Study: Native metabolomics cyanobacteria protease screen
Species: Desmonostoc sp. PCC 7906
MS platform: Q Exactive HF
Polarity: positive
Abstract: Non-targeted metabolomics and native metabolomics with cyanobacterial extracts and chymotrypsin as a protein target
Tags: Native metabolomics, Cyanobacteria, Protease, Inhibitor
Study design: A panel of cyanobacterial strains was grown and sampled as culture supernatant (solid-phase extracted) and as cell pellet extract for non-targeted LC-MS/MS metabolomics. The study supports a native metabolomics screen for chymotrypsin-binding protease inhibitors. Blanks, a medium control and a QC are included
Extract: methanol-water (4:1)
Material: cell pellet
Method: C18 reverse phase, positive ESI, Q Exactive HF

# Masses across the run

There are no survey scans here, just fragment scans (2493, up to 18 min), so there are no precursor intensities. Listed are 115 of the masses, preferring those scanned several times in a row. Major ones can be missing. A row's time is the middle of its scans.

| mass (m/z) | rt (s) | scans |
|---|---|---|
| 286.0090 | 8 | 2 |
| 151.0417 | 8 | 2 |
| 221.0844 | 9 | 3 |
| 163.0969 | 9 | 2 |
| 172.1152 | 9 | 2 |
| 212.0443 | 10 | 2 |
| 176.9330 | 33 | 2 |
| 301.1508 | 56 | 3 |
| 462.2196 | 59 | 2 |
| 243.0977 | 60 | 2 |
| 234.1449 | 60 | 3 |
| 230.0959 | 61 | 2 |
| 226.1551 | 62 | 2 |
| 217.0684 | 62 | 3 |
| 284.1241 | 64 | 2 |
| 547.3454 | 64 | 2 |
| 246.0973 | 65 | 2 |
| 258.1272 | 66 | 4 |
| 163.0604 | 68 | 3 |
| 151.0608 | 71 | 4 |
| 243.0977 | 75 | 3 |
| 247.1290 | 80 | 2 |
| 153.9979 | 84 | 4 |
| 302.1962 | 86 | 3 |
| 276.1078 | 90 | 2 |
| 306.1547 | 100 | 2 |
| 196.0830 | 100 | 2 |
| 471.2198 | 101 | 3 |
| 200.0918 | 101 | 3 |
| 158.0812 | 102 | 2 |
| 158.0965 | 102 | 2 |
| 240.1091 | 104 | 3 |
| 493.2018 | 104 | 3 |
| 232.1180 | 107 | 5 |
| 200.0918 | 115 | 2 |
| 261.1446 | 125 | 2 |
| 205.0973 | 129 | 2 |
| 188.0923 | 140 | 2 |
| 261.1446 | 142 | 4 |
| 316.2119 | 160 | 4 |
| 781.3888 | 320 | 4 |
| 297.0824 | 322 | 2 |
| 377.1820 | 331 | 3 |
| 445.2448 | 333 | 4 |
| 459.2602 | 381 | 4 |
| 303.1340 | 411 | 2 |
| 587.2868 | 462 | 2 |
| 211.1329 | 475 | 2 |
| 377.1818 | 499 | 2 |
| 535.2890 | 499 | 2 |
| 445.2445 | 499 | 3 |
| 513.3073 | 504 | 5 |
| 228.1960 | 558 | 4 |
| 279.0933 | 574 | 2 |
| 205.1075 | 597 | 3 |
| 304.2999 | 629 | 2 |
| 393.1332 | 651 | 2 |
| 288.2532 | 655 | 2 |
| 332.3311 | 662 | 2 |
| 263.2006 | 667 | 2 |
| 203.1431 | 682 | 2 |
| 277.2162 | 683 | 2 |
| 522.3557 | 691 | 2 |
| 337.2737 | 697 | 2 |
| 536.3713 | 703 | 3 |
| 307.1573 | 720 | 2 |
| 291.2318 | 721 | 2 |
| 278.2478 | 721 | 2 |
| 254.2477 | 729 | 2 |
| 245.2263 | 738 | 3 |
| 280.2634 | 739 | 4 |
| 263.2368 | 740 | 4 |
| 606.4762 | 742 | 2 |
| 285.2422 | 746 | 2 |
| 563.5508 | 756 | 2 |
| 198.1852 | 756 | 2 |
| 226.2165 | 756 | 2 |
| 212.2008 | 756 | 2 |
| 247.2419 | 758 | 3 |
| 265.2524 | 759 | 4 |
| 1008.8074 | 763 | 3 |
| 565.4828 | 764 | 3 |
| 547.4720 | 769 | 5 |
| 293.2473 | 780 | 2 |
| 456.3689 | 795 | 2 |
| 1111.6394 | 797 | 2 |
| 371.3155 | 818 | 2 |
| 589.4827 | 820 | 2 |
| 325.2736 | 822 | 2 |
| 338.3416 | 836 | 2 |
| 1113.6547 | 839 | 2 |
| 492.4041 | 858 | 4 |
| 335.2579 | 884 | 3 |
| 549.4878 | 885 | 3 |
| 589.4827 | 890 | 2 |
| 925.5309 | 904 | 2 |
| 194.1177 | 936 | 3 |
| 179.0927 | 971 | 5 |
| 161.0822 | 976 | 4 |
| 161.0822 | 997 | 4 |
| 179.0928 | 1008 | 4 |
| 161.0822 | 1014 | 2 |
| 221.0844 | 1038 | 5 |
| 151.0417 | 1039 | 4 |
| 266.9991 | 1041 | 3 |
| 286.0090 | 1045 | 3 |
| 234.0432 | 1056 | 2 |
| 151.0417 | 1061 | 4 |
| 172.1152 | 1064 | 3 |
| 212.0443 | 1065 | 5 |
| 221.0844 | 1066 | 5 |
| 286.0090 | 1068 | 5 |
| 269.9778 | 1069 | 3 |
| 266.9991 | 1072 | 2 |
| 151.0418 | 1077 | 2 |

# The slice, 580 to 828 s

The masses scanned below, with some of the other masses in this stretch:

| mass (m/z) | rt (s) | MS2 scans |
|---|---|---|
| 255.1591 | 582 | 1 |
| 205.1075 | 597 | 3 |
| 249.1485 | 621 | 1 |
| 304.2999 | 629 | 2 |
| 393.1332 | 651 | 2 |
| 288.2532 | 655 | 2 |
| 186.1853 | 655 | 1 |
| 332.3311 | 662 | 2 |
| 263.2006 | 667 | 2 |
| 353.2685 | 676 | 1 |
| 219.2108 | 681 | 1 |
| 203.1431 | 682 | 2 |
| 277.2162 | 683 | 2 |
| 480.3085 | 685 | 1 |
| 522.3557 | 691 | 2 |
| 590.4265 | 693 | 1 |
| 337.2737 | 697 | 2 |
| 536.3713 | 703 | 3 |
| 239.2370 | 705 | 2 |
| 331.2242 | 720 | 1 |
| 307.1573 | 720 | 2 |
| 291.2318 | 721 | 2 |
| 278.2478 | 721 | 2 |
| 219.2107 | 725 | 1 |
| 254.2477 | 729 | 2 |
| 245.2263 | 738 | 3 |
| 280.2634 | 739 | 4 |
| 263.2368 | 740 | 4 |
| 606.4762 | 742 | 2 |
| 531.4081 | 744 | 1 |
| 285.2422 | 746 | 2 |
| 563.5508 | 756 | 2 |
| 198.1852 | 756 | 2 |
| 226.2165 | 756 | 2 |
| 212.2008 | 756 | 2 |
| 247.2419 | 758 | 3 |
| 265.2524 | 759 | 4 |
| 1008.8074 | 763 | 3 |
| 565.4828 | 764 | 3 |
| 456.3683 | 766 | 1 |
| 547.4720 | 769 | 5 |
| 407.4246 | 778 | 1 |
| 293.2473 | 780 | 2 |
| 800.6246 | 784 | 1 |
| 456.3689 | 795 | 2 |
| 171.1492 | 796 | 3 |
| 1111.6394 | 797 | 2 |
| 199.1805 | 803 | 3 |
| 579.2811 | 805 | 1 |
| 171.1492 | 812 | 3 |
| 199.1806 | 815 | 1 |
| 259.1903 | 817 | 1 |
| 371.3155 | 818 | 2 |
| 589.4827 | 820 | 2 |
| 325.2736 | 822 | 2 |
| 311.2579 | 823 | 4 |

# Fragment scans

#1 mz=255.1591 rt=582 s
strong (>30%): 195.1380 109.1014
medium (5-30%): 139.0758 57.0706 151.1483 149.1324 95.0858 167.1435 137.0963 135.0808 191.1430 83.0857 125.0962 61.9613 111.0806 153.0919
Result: C14H23O4+; most likely C14H22O4 as [M+H]+. No structure assigned.
Peaks: 195.1380 C12H19O2+ | 191.1430 C13H19O+ | 167.1435 C11H19O+ | 153.0919 C9H13O2+ | 151.1483 C11H19+ | 149.1324 C11H17+ | 139.0758 C8H11O2+ | 137.0963 C9H13O+ | 135.0808 C9H11O+ | 125.0962 C8H13O+ | 111.0806 C7H11O+ | 109.1014 C8H13+ | 95.0858 C7H11+ | 83.0857 C6H11+ | 57.0706 C4H9+

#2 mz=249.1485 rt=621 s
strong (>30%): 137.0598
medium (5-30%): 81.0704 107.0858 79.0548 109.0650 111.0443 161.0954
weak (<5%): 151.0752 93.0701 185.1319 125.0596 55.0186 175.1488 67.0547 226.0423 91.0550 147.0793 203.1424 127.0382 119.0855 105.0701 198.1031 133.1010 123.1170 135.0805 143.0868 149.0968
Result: Ion formula C15H21O3+; adduct and structure open.
Peaks: 151.0752 C9H11O2+ | 137.0598 C8H9O2+ | 111.0443 C6H7O2+ | 109.0650 C7H9O+ | 107.0858 C8H11+ | 93.0701 C7H9+ | 81.0704 C6H9+ | 79.0548 C6H7+

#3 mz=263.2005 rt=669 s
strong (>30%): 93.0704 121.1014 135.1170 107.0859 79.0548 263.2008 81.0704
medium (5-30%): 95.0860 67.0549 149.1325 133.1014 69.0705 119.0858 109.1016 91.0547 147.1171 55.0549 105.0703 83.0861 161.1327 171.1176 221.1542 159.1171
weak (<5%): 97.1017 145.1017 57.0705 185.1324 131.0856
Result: Tentatively the lipid FA 17:3;O (C17H28O3, [M+H-H2O]+).
Peaks: 263.2008 precursor | 221.1542 C14H21O2+ | 185.1324 C14H17+ | 161.1327 C12H17+ | 159.1171 C12H15+ | 149.1325 C11H17+ | 147.1171 C11H15+ | 145.1017 C11H13+ | 135.1170 C10H15+ | 133.1014 C10H13+ | 131.0856 C10H11+ | 121.1014 C9H13+ | 119.0858 C9H11+ | 109.1016 C8H13+ | 107.0859 C8H11+ | 105.0703 C8H9+ | 97.1017 C7H13+ | 95.0860 C7H11+ | 93.0704 C7H9+ | 91.0547 C7H7+ | 83.0861 C6H11+ | 81.0704 C6H9+ | 79.0548 C6H7+ | 69.0705 C5H9+ | 67.0549 C5H7+ | 57.0705 C4H9+ | 55.0549 C4H7+

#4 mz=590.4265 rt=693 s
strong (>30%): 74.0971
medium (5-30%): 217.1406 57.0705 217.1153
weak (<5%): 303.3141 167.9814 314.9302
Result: Low-mass fragments fit 74.0971 C4H12N+, 57.0705 C4H9+.

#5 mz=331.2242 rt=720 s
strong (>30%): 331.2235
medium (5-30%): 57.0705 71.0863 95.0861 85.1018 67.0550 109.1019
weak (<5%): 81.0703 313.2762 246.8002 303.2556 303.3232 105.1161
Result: Tentative composition C19H32NaO3+.
Peaks: 331.2235 precursor | 109.1019 C8H13+ | 95.0861 C7H11+ | 85.1018 C6H13+ | 81.0703 C6H9+ | 71.0863 C5H11+ | 67.0550 C5H7+ | 57.0705 C4H9+

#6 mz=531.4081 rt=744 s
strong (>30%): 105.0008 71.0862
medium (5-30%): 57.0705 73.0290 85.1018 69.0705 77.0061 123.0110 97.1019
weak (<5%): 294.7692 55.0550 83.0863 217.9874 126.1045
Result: Likely CCCCCCCCCCCCOC(=O)CCSCCC(=O)OCCCCCCC(O)CCCCC or a close isomer (C30H58O5S, [M+H]+).
Peaks: 123.0110 C3H7O3S+ | 105.0008 C3H5O2S+ | 97.1019 C7H13+ | 85.1018 C6H13+ | 77.0061 C2H5OS+ | 73.0290 C3H5O2+ | 71.0862 C5H11+ | 69.0705 C5H9+ | 57.0705 C4H9+ | 55.0550 C4H7+

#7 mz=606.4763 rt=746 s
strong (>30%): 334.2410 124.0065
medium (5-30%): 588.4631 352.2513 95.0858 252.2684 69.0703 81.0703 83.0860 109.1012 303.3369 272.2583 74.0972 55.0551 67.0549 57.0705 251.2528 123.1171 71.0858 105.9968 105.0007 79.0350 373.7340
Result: C33H68NO6S+; most likely C33H67NO6S as [M+H]+. No structure assigned.

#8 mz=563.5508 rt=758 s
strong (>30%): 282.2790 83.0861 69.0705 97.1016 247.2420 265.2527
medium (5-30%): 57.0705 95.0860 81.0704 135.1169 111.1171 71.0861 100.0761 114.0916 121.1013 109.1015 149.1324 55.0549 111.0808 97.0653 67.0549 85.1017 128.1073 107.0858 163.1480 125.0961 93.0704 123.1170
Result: Ion formula C36H71N2O2+; adduct and structure open.
Peaks: 265.2527 C18H33O+ | 247.2420 C18H31+ | 163.1480 C12H19+ | 149.1324 C11H17+ | 135.1169 C10H15+ | 128.1073 C7H14NO+ | 125.0961 C8H13O+ | 123.1170 C9H15+ | 121.1013 C9H13+ | 114.0916 C6H12NO+ | 111.1171 C8H15+ | 111.0808 C7H11O+ | 109.1015 C8H13+ | 107.0858 C8H11+ | 100.0761 C5H10NO+ | 97.1016 C7H13+ | 97.0653 C6H9O+ | 95.0860 C7H11+ | 93.0704 C7H9+ | 85.1017 C6H13+ | 83.0861 C6H11+ | 81.0704 C6H9+ | 71.0861 C5H11+ | 69.0705 C5H9+ | 67.0549 C5H7+ | 57.0705 C4H9+ | 55.0549 C4H7+

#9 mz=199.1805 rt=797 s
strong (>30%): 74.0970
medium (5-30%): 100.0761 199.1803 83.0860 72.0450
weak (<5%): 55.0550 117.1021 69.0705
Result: C11H23N2O+; most likely C11H22N2O as [M+H]+. No structure assigned. Likely class: Organic carbonic acids and derivatives.
Peaks: 199.1803 precursor | 100.0761 C5H10NO+ | 83.0860 C6H11+ | 74.0970 C4H12N+ | 72.0450 C3H6NO+
Chance of each structure for C11H22N2O [M+H]+: 20% 3-cyclohexyl-1,1-diethylurea, CCN(CC)C(=O)NC1CCCCC1 | 80% something else

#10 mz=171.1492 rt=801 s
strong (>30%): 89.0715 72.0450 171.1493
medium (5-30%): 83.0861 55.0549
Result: C9H19N2O+; most likely C9H18N2O as [M+H]+. No structure assigned.
Peaks: 171.1493 precursor | 89.0715 C3H9N2O+ | 83.0861 C6H11+ | 72.0450 C3H6NO+ | 55.0549 C4H7+
Chance of each structure for C9H18N2O [M+H]+: 28% 3-Cyclohexyl-1,1-dimethylurea, CN(C)C(=O)NC1CCCCC1 | 72% something else

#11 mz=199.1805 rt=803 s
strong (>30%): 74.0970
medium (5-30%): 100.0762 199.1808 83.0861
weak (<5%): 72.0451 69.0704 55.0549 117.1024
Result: C11H23N2O+; most likely C11H22N2O as [M+H]+. No structure assigned.
Peaks: 199.1808 precursor | 100.0762 C5H10NO+ | 83.0861 C6H11+ | 74.0970 C4H12N+ | 72.0451 C3H6NO+
Chance of each structure for C11H22N2O [M+H]+: 20% 3-cyclohexyl-1,1-diethylurea, CCN(CC)C(=O)NC1CCCCC1 | 80% something else

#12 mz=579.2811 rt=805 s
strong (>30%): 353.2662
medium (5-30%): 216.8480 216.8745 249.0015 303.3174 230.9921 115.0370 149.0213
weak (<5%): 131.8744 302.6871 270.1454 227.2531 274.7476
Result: Tentative composition C25H48NaO11S+.

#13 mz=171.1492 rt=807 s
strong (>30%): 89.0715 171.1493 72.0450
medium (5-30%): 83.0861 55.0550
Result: C9H19N2O+; most likely C9H18N2O as [M+H]+. No structure assigned.
Peaks: 171.1493 precursor | 89.0715 C3H9N2O+ | 83.0861 C6H11+ | 72.0450 C3H6NO+ | 55.0550 C4H7+
Chance of each structure for C9H18N2O [M+H]+: 28% 3-Cyclohexyl-1,1-dimethylurea, CN(C)C(=O)NC1CCCCC1 | 72% something else

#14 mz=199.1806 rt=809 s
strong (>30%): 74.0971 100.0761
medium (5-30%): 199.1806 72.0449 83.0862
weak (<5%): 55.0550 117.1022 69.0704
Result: C11H23N2O+; most likely C11H22N2O as [M+H]+. No structure assigned.
Peaks: 199.1806 precursor | 100.0761 C5H10NO+ | 83.0862 C6H11+ | 74.0971 C4H12N+ | 72.0449 C3H6NO+
Chance of each structure for C11H22N2O [M+H]+: 20% 3-cyclohexyl-1,1-diethylurea, CCN(CC)C(=O)NC1CCCCC1 | 80% something else

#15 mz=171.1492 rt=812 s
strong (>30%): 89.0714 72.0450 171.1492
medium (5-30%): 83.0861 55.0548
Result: C9H19N2O+; most likely C9H18N2O as [M+H]+. No structure assigned.
Peaks: 171.1492 precursor | 89.0714 C3H9N2O+ | 83.0861 C6H11+ | 72.0450 C3H6NO+ | 55.0548 C4H7+
Chance of each structure for C9H18N2O [M+H]+: 28% 3-Cyclohexyl-1,1-dimethylurea, CN(C)C(=O)NC1CCCCC1 | 72% something else

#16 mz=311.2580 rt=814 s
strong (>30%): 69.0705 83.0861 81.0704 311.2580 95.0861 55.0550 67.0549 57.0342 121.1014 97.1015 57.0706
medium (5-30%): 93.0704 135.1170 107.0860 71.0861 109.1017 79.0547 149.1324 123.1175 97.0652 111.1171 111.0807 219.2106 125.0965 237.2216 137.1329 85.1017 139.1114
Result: Ion formula C19H35O3+; adduct and structure open.
Peaks: 311.2580 precursor | 237.2216 C16H29O+ | 219.2106 C16H27+ | 149.1324 C11H17+ | 139.1114 C9H15O+ | 137.1329 C10H17+ | 135.1170 C10H15+ | 125.0965 C8H13O+ | 123.1175 C9H15+ | 121.1014 C9H13+ | 111.1171 C8H15+ | 111.0807 C7H11O+ | 109.1017 C8H13+ | 107.0860 C8H11+ | 97.1015 C7H13+ | 97.0652 C6H9O+ | 95.0861 C7H11+ | 93.0704 C7H9+ | 85.1017 C6H13+ | 83.0861 C6H11+ | 81.0704 C6H9+ | 79.0547 C6H7+ | 71.0861 C5H11+ | 69.0705 C5H9+ | 67.0549 C5H7+ | 57.0706 C4H9+ | 57.0342 C3H5O+ | 55.0550 C4H7+

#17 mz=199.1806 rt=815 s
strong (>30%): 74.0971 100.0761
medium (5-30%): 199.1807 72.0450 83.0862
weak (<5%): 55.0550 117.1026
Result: C11H23N2O+; most likely C11H22N2O as [M+H]+. No structure assigned.
Peaks: 199.1807 precursor | 100.0761 C5H10NO+ | 83.0862 C6H11+ | 74.0971 C4H12N+ | 72.0450 C3H6NO+
Chance of each structure for C11H22N2O [M+H]+: 20% 3-cyclohexyl-1,1-diethylurea, CCN(CC)C(=O)NC1CCCCC1 | 80% something else

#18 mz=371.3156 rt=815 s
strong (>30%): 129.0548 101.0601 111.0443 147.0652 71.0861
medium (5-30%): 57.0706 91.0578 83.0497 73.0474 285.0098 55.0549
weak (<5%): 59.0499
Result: Neutral formula C22H42O4 ([M+H]+); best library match Di(2-ethylhexyl) adipate, SMILES CCCCC(CC)COC(=O)CCCCC(=O)OCC(CC)CCCC.
Peaks: 147.0652 C6H11O4+ | 129.0548 C6H9O3+ | 111.0443 C6H7O2+ | 101.0601 C5H9O2+ | 83.0497 C5H7O+ | 71.0861 C5H11+ | 57.0706 C4H9+ | 55.0549 C4H7+

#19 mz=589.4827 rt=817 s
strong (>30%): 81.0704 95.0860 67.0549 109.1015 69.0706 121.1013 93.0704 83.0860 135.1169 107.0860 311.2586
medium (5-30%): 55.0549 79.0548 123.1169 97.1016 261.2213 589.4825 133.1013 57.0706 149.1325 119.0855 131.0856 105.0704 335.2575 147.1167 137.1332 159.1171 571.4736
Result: Tentative composition C37H65O5+.
Peaks: 589.4825 precursor | 571.4736 C37H63O4+ | 311.2586 C19H35O3+ | 261.2213 C18H29O+ | 159.1171 C12H15+ | 149.1325 C11H17+ | 147.1167 C11H15+ | 137.1332 C10H17+ | 135.1169 C10H15+ | 133.1013 C10H13+ | 131.0856 C10H11+ | 123.1169 C9H15+ | 121.1013 C9H13+ | 119.0855 C9H11+ | 109.1015 C8H13+ | 107.0860 C8H11+ | 105.0704 C8H9+ | 97.1016 C7H13+ | 95.0860 C7H11+ | 93.0704 C7H9+ | 83.0860 C6H11+ | 81.0704 C6H9+ | 79.0548 C6H7+ | 69.0706 C5H9+ | 67.0549 C5H7+ | 57.0706 C4H9+ | 55.0549 C4H7+

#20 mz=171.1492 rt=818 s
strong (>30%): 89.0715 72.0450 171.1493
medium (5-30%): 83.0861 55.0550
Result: C9H19N2O+; most likely C9H18N2O as [M+H]+. No structure assigned.
Peaks: 171.1493 precursor | 89.0715 C3H9N2O+ | 83.0861 C6H11+ | 72.0450 C3H6NO+ | 55.0550 C4H7+
Chance of each structure for C9H18N2O [M+H]+: 28% 3-Cyclohexyl-1,1-dimethylurea, CN(C)C(=O)NC1CCCCC1 | 72% something else

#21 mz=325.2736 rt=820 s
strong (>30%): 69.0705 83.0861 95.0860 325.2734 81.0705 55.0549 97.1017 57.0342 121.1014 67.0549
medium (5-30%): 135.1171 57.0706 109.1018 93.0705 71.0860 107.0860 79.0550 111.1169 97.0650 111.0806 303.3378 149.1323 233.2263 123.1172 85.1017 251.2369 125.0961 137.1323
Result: Ion formula C20H37O3+; adduct and structure open.
Peaks: 325.2734 precursor | 251.2369 C17H31O+ | 233.2263 C17H29+ | 149.1323 C11H17+ | 137.1323 C10H17+ | 135.1171 C10H15+ | 125.0961 C8H13O+ | 123.1172 C9H15+ | 121.1014 C9H13+ | 111.1169 C8H15+ | 111.0806 C7H11O+ | 109.1018 C8H13+ | 107.0860 C8H11+ | 97.1017 C7H13+ | 97.0650 C6H9O+ | 95.0860 C7H11+ | 93.0705 C7H9+ | 85.1017 C6H13+ | 83.0861 C6H11+ | 81.0705 C6H9+ | 79.0550 C6H7+ | 71.0860 C5H11+ | 69.0705 C5H9+ | 67.0549 C5H7+ | 57.0706 C4H9+ | 57.0342 C3H5O+ | 55.0549 C4H7+

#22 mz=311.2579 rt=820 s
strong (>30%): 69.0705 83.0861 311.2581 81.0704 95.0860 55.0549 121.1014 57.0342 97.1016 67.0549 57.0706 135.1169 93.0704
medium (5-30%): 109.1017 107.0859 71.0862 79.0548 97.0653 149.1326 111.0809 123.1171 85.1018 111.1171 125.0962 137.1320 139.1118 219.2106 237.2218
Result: Ion formula C19H35O3+; adduct and structure open. Likely class: Glycerolipids.
Peaks: 311.2581 precursor | 237.2218 C16H29O+ | 219.2106 C16H27+ | 149.1326 C11H17+ | 139.1118 C9H15O+ | 137.1320 C10H17+ | 135.1169 C10H15+ | 125.0962 C8H13O+ | 123.1171 C9H15+ | 121.1014 C9H13+ | 111.1171 C8H15+ | 111.0809 C7H11O+ | 109.1017 C8H13+ | 107.0859 C8H11+ | 97.1016 C7H13+ | 97.0653 C6H9O+ | 95.0860 C7H11+ | 93.0704 C7H9+ | 85.1018 C6H13+ | 83.0861 C6H11+ | 81.0704 C6H9+ | 79.0548 C6H7+ | 71.0862 C5H11+ | 69.0705 C5H9+ | 67.0549 C5H7+ | 57.0706 C4H9+ | 57.0342 C3H5O+ | 55.0549 C4H7+

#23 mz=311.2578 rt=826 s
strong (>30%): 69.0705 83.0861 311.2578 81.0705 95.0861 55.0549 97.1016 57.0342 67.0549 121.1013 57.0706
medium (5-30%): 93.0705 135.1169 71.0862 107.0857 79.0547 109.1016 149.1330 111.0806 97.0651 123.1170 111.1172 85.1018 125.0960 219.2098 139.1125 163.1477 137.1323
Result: Ion formula C19H35O3+; adduct and structure open.
Peaks: 311.2578 precursor | 163.1477 C12H19+ | 149.1330 C11H17+ | 139.1125 C9H15O+ | 137.1323 C10H17+ | 135.1169 C10H15+ | 125.0960 C8H13O+ | 123.1170 C9H15+ | 121.1013 C9H13+ | 111.1172 C8H15+ | 111.0806 C7H11O+ | 109.1016 C8H13+ | 107.0857 C8H11+ | 97.1016 C7H13+ | 97.0651 C6H9O+ | 95.0861 C7H11+ | 93.0705 C7H9+ | 85.1018 C6H13+ | 83.0861 C6H11+ | 81.0705 C6H9+ | 79.0547 C6H7+ | 71.0862 C5H11+ | 69.0705 C5H9+ | 67.0549 C5H7+ | 57.0706 C4H9+ | 57.0342 C3H5O+ | 55.0549 C4H7+

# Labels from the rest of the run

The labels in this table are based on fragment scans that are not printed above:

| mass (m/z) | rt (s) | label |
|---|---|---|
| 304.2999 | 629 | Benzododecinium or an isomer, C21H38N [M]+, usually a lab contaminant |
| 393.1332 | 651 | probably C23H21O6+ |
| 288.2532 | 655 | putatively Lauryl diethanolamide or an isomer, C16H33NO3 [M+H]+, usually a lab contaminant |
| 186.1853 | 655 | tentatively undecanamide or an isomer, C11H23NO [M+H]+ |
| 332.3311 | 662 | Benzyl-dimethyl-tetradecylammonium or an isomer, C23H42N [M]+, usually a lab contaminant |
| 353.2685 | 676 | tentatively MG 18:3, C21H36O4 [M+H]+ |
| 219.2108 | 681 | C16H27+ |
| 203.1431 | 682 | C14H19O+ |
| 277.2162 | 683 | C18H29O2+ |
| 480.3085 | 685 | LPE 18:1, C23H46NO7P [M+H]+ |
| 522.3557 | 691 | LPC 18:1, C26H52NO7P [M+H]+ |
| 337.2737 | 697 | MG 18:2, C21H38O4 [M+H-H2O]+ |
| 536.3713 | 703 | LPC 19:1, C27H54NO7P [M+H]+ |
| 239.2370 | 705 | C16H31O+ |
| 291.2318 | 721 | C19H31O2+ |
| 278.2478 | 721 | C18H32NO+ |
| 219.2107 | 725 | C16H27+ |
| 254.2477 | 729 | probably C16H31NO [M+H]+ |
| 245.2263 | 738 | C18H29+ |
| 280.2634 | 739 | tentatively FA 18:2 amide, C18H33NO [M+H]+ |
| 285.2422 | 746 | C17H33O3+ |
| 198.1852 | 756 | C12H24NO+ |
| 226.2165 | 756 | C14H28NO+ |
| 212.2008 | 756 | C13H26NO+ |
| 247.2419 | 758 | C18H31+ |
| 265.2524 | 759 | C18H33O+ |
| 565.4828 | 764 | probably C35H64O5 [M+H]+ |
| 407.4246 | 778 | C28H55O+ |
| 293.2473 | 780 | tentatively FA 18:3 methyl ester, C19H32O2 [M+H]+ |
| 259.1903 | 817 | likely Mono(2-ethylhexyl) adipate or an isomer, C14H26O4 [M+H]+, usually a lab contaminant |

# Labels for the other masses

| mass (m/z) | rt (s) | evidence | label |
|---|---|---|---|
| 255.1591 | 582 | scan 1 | probably C14H22O4 [M+H]+ |
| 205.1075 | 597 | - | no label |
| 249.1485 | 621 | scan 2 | C15H21O3+ |
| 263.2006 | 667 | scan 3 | tentatively FA 17:3;O, C17H28O3 [M+H-H2O]+ |
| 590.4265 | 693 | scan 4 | no label |
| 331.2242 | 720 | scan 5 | tentatively C19H32NaO3+ |
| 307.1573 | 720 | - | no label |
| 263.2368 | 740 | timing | probably [M+H-NH3]+ of the molecule that gives 280.2634 (tentatively FA 18:2 amide) |
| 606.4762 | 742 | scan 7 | probably C33H67NO6S [M+H]+ |
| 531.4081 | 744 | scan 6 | likely CCCCCCCCCCCCOC(=O)CCSCCC(=O)OCCCCCCC(O)CCCCC or an isomer, C30H58O5S [M+H]+, usually a lab contaminant |
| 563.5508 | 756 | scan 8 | C36H71N2O2+ |
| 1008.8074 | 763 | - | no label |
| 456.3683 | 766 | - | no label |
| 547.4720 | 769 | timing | probably [M+H-H2O]+ of the molecule that gives 565.4828 (C35H64O5) |
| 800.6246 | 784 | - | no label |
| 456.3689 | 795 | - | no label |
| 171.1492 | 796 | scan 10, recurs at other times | probably C9H18N2O [M+H]+ (perhaps background, or a peak's tail) |
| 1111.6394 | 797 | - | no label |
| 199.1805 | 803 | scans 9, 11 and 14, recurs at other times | probably C11H22N2O [M+H]+ (perhaps background, or a peak's tail) |
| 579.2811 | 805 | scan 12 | tentatively C25H48NaO11S+ |
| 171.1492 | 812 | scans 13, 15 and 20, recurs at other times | probably C9H18N2O [M+H]+ (perhaps background, or a peak's tail) |
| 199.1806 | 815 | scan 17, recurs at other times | probably C11H22N2O [M+H]+ (perhaps background, or a peak's tail) |
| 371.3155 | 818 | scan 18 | putatively Di(2-ethylhexyl) adipate, C22H42O4 [M+H]+, usually a lab contaminant |
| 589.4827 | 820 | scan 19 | tentatively C37H65O5+ |
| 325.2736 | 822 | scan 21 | C20H37O3+ |
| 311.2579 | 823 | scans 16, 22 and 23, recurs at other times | C19H35O3+ (perhaps background, or a peak's tail) |

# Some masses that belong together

- At 739 s, 2 masses probably come from one molecule, tentatively FA 18:2 amide (C18H33NO): 280.2634 [M+H]+ and 263.2368 [M+H-NH3]+.
- At 764 s, 2 masses probably come from one molecule, C35H64O5: 565.4828 [M+H]+ and 547.4720 [M+H-H2O]+.